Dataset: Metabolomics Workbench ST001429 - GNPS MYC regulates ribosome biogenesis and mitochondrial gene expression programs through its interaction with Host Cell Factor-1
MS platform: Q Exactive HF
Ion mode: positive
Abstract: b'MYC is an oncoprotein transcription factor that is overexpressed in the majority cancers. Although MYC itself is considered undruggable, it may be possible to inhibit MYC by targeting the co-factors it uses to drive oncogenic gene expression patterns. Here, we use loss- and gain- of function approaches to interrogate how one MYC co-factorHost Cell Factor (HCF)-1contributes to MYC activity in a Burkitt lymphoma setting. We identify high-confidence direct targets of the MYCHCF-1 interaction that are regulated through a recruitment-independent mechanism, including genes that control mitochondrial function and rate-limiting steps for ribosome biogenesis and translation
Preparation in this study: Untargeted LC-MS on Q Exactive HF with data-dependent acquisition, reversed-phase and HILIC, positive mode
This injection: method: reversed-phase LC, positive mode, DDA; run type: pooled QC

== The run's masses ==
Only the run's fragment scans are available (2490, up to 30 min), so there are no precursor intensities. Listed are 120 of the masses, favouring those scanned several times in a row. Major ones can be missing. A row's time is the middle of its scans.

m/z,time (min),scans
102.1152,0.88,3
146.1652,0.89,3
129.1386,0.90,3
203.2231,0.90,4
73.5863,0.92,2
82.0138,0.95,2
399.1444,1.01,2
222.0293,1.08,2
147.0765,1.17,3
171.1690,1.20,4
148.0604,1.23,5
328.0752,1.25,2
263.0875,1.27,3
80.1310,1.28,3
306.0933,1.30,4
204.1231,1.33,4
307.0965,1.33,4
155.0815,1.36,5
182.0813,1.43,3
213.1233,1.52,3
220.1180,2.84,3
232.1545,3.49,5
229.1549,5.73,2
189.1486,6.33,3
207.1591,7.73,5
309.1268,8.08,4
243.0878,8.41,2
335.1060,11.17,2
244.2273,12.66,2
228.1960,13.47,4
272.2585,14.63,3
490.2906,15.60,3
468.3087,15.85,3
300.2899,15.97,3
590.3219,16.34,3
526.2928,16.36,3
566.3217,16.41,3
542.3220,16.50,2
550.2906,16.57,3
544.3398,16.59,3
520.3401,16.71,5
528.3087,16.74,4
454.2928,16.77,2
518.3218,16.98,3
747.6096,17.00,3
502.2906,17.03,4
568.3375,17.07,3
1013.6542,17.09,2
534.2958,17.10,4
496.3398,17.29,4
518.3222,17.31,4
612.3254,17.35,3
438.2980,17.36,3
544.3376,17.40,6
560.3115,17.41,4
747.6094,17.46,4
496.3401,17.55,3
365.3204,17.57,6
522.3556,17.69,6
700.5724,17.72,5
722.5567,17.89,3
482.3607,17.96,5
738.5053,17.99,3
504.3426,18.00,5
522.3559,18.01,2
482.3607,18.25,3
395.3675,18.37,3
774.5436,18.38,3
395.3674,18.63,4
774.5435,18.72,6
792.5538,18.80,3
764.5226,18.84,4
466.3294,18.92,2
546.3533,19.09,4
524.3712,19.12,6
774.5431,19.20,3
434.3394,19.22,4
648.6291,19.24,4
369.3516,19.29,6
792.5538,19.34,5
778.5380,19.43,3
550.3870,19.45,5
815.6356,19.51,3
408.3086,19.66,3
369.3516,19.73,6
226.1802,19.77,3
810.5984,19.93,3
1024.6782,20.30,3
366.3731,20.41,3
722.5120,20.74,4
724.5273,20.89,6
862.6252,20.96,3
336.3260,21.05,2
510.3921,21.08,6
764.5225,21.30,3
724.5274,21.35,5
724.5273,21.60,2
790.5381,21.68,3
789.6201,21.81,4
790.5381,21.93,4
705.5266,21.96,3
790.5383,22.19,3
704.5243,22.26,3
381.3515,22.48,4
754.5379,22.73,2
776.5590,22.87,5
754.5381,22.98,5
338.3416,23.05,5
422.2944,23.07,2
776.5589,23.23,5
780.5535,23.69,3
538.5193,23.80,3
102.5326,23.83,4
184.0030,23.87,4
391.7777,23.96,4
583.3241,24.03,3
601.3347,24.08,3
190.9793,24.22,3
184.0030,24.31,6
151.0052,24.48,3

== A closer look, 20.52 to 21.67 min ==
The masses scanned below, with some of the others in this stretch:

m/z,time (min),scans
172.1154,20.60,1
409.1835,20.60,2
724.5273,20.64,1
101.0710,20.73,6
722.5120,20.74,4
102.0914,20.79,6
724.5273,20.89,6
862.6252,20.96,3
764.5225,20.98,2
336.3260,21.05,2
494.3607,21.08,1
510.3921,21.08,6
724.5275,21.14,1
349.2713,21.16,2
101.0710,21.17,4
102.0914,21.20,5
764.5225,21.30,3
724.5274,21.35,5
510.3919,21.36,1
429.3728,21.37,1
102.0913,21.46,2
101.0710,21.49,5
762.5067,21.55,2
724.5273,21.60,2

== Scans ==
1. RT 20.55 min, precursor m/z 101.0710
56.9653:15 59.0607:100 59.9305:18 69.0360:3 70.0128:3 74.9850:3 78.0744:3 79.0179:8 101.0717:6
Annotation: C4H9N2O+; most likely C4H8N2O as [M+H]+. No structure assigned. Estimated probability 0.73.
Peak formulas, by exact mass:
m/z 101.0717 precursor
m/z 59.0607 C2H7N2+ (C2H2O lost)

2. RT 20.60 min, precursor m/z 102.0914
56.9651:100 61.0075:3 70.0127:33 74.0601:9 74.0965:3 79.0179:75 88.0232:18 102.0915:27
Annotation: Tentative composition C5H12NO+. This spectrum alone may not be enough to confirm it. Some main peaks are unassigned, so the spectrum may be mixed.

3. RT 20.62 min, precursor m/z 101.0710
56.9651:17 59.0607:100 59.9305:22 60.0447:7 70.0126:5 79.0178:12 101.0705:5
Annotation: C4H9N2O+; most likely C4H8N2O as [M+H]+. No structure assigned. Estimated probability 0.73.
Peak formulas, by exact mass:
m/z 101.0705 precursor
m/z 60.0447 C2H6NO+ (C2H3N lost)
m/z 59.0607 C2H7N2+ (C2H2O lost)

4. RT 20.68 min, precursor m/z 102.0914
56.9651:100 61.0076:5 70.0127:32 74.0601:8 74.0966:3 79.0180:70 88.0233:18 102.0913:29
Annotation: Tentative composition C5H12NO+. This spectrum alone may not be enough to confirm it. Some main peaks are unassigned, so the spectrum may be mixed.

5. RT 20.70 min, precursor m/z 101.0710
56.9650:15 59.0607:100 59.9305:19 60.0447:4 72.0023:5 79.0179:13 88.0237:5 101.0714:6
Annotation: C4H9N2O+; most likely C4H8N2O as [M+H]+. No structure assigned. Estimated probability 0.73.
Peak formulas, by exact mass:
m/z 101.0714 precursor
m/z 59.0607 C2H7N2+ (C2H2O lost)

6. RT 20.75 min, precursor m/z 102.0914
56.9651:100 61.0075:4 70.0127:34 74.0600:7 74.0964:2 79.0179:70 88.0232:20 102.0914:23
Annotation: Tentative composition C5H12NO+. This spectrum alone may not be enough to confirm it. Some main peaks are unassigned, so the spectrum may be mixed.

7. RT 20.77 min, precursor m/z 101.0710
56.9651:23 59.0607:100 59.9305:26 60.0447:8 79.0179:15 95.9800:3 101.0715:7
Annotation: C4H9N2O+; most likely C4H8N2O as [M+H]+. No structure assigned. Estimated probability 0.73.
Peak formulas, by exact mass:
m/z 101.0715 precursor
m/z 60.0447 C2H6NO+ (C2H3N lost)
m/z 59.0607 C2H7N2+ (C2H2O lost)

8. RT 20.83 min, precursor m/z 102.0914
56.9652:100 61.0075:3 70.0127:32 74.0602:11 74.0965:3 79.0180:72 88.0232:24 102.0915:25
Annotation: Tentative composition C5H12NO+. This spectrum alone may not be enough to confirm it. Some main peaks are unassigned, so the spectrum may be mixed.

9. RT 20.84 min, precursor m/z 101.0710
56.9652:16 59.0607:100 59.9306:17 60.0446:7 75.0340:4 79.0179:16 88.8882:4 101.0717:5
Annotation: C4H9N2O+; most likely C4H8N2O as [M+H]+. No structure assigned. Estimated probability 0.73.
Peak formulas, by exact mass:
m/z 101.0717 precursor
m/z 60.0446 C2H6NO+ (C2H3N lost)
m/z 59.0607 C2H7N2+ (C2H2O lost)

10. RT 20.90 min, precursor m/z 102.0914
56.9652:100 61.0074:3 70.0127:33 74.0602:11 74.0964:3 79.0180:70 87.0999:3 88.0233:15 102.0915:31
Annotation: Tentative composition C5H12NO+. This spectrum alone may not be enough to confirm it. Some main peaks are unassigned, so the spectrum may be mixed.

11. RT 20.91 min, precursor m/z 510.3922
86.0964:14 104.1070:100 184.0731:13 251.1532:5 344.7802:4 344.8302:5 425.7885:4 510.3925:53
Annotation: C26H57NO6P+; most likely C26H56NO6P as [M+H]+. No structure assigned. Estimated probability 0.97. Class: Glycerophospholipids.
Peak formulas, by exact mass:
m/z 510.3925 precursor
m/z 184.0731 C5H15NO4P+
m/z 104.1070 C5H14NO+
m/z 86.0964 C5H12N+

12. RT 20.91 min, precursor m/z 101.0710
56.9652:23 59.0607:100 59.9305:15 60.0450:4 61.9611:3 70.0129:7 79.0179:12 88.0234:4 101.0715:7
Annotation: C4H9N2O+; most likely C4H8N2O as [M+H]+. No structure assigned. Estimated probability 0.73.
Peak formulas, by exact mass:
m/z 101.0715 precursor
m/z 60.0450 C2H6NO+ (C2H3N lost)
m/z 59.0607 C2H7N2+ (C2H2O lost)

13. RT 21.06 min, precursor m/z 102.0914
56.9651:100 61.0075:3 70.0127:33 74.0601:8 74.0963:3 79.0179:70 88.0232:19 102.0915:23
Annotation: Tentative composition C5H12NO+. This spectrum alone may not be enough to confirm it. Some main peaks are unassigned, so the spectrum may be mixed.

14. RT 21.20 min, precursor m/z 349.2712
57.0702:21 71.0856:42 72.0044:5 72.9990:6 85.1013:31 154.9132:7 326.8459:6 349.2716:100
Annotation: Fragments with one fitting formula: 85.1013 C6H13+, 71.0856 C5H11+, 57.0702 C4H9+. Tentative formulas, best first: C20H38NaO3+, score 0.13. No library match.

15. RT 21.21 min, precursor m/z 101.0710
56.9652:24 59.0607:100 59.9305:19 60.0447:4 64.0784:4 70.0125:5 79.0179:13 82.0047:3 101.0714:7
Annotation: C4H9N2O+; most likely C4H8N2O as [M+H]+. No structure assigned. Estimated probability 0.73.
Peak formulas, by exact mass:
m/z 101.0714 precursor
m/z 60.0447 C2H6NO+ (C2H3N lost)
m/z 59.0607 C2H7N2+ (C2H2O lost)

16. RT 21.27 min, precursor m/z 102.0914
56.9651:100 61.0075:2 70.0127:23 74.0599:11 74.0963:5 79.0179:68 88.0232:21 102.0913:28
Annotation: Tentative composition C5H12NO+. This spectrum alone may not be enough to confirm it. Some main peaks are unassigned, so the spectrum may be mixed.

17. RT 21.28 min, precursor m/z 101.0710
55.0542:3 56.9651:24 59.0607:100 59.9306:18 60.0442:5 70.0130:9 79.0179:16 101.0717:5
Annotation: C4H9N2O+; most likely C4H8N2O as [M+H]+. No structure assigned. Estimated probability 0.73.
Peak formulas, by exact mass:
m/z 101.0717 precursor
m/z 60.0442 C2H6NO+ (C2H3N lost)
m/z 59.0607 C2H7N2+ (C2H2O lost)

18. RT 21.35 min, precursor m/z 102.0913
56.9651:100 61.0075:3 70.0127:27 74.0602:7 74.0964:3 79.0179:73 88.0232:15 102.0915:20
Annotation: Tentative composition C5H12NO+. This spectrum alone may not be enough to confirm it. Some main peaks are unassigned, so the spectrum may be mixed.

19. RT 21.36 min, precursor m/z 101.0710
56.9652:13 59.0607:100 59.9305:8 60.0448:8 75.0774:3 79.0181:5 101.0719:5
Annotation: C4H9N2O+; most likely C4H8N2O as [M+H]+. No structure assigned. Estimated probability 0.80. Class: Carboxylic acids and derivatives.
Peak formulas, by exact mass:
m/z 101.0719 precursor
m/z 60.0448 C2H6NO+ (C2H3N lost)
m/z 59.0607 C2H7N2+ (C2H2O lost)
Structure candidates for C4H8N2O [M+H]+, most likely first:
0.10 N-(1-aminoethylidene)acetamide, CC(=O)N=C(C)N
0.05 N-(methyliminomethyl)acetamide, CN=CNC(C)=O
0.85 other

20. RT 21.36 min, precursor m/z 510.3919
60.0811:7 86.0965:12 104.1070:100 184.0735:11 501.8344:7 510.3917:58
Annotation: Likely the lipid LPC O-18:0 (C26H56NO6P, [M+H]+). Estimated probability 0.74.
Peak formulas, by exact mass:
m/z 510.3917 precursor
m/z 184.0735 C5H15NO4P+
m/z 104.1070 C5H14NO+
m/z 86.0965 C5H12N+
m/z 60.0811 C3H10N+

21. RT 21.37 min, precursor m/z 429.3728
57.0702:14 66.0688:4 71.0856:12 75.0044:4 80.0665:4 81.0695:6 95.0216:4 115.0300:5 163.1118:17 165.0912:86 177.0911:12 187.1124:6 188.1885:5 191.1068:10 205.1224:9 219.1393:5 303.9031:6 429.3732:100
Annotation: Tentative composition C29H49O2+. Estimated probability 0.81. Class: Prenol lipids.
Peak formulas, by exact mass:
m/z 429.3732 precursor
m/z 205.1224 C13H17O2+
m/z 191.1068 C12H15O2+
m/z 187.1124 C13H15O+
m/z 177.0911 C11H13O2+
m/z 165.0912 C10H13O2+
m/z 163.1118 C11H15O+
m/z 81.0695 C6H9+
m/z 71.0856 C5H11+
m/z 57.0702 C4H9+
Structure candidates, most likely first:
0.20 Cc1c(C)c2c(c(C)c1O)CCC(C)(C=CCC(C)CCCC(C)CCCC(C)C)O2 as [M+H]+
0.04 13-hydroxy-alpha-tocopherol, Cc1c(C)c2c(c(C)c1O)CCC(C)(CCCC(C)CCCC(C)CCCC(C)CO)O2 as [M+H-H2O]+
0.03 Cc1c(C)c2c(c(C)c1O)CCC(C)(CCCC(C)CCCC(C)CCCC(C)(C)O)O2 as [M+H-H2O]+
0.03 Cc1c(C)c2c(c(C)c1O)CCC(C)(CCCC(C)CCCC(C)CCC1CC1C)O2 as [M+H]+
0.70 other

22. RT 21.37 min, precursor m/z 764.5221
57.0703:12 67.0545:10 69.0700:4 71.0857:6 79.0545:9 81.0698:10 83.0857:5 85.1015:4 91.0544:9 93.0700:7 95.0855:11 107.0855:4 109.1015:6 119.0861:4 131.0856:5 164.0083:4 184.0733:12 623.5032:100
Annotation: The ion is C43H75NO8P+. Estimated probability 0.94. Class: Glycerophospholipids. A better scan would help confirm this.
Peak formulas, by exact mass:
m/z 623.5032 C41H67O4+ (C2H8NO4P lost)
m/z 184.0733 C5H15NO4P+
m/z 131.0856 C10H11+
m/z 109.1015 C8H13+
m/z 95.0855 C7H11+
m/z 93.0700 C7H9+
m/z 91.0544 C7H7+
m/z 85.1015 C6H13+
m/z 83.0857 C6H11+
m/z 81.0698 C6H9+
m/z 79.0545 C6H7+
m/z 71.0857 C5H11+
m/z 69.0700 C5H9+
m/z 67.0545 C5H7+
m/z 57.0703 C4H9+

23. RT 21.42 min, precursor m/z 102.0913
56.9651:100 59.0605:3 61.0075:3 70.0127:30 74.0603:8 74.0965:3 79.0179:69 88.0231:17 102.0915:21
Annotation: Tentative composition C5H12NO+. This spectrum alone may not be enough to confirm it. Some main peaks are unassigned, so the spectrum may be mixed.

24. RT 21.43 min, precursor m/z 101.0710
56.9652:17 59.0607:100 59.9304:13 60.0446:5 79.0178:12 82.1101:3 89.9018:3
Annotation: C4H9N2O+; most likely C4H8N2O as [M+H]+. No structure assigned. Estimated probability 0.73.
Peak formulas, by exact mass:
m/z 60.0446 C2H6NO+ (C2H3N lost)
m/z 59.0607 C2H7N2+ (C2H2O lost)

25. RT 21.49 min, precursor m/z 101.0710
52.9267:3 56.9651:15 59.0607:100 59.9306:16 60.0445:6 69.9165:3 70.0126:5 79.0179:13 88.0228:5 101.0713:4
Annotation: C4H9N2O+; most likely C4H8N2O as [M+H]+. No structure assigned. Estimated probability 0.73.
Peak formulas, by exact mass:
m/z 101.0713 precursor
m/z 60.0445 C2H6NO+ (C2H3N lost)
m/z 59.0607 C2H7N2+ (C2H2O lost)

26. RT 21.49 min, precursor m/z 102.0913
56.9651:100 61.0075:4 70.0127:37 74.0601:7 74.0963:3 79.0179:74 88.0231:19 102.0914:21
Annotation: Tentative composition C5H12NO+. This spectrum alone may not be enough to confirm it. Some main peaks are unassigned, so the spectrum may be mixed.

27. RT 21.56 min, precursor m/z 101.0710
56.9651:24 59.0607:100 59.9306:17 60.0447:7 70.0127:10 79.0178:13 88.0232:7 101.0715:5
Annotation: C4H9N2O+; most likely C4H8N2O as [M+H]+. No structure assigned. Estimated probability 0.73.
Peak formulas, by exact mass:
m/z 101.0715 precursor
m/z 60.0447 C2H6NO+ (C2H3N lost)
m/z 59.0607 C2H7N2+ (C2H2O lost)

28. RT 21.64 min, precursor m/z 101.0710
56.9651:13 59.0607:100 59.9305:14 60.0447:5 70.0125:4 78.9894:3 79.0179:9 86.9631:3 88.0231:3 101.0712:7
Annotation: C4H9N2O+; most likely C4H8N2O as [M+H]+. No structure assigned. Estimated probability 0.73.
Peak formulas, by exact mass:
m/z 101.0712 precursor
m/z 60.0447 C2H6NO+ (C2H3N lost)
m/z 59.0607 C2H7N2+ (C2H2O lost)

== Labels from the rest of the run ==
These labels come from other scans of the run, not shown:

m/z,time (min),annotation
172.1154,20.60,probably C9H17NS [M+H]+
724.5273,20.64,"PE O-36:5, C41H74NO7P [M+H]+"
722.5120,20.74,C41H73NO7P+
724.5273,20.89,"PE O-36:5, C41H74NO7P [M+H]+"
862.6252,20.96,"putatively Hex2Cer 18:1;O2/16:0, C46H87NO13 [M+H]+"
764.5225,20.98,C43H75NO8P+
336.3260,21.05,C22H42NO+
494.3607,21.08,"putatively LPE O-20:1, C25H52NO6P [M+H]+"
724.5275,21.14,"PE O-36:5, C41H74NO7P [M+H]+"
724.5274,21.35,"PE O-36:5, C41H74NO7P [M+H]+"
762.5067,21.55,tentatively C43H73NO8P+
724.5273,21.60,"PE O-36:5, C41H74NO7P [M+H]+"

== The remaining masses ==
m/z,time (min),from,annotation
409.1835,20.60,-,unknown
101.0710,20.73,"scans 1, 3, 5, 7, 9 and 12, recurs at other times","probably C4H8N2O [M+H]+ (perhaps background, or a peak's tail)"
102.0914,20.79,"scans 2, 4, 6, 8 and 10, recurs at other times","tentatively C5H12NO+ (the spectrum may be mixed) (perhaps background, or a peak's tail)"
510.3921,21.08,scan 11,probably C26H56NO6P [M+H]+
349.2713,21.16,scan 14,unknown
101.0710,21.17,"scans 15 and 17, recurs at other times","probably C4H8N2O [M+H]+ (perhaps background, or a peak's tail)"
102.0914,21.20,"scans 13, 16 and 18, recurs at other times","tentatively C5H12NO+ (the spectrum may be mixed) (perhaps background, or a peak's tail)"
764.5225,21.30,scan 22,probably C43H75NO8P+
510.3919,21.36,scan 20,"likely LPC O-18:0, C26H56NO6P [M+H]+"
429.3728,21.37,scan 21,tentatively C29H49O2+
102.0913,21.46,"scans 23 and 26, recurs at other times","tentatively C5H12NO+ (the spectrum may be mixed) (perhaps background, or a peak's tail)"
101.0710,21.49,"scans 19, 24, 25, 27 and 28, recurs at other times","probably C4H8N2O [M+H]+ (perhaps background, or a peak's tail)"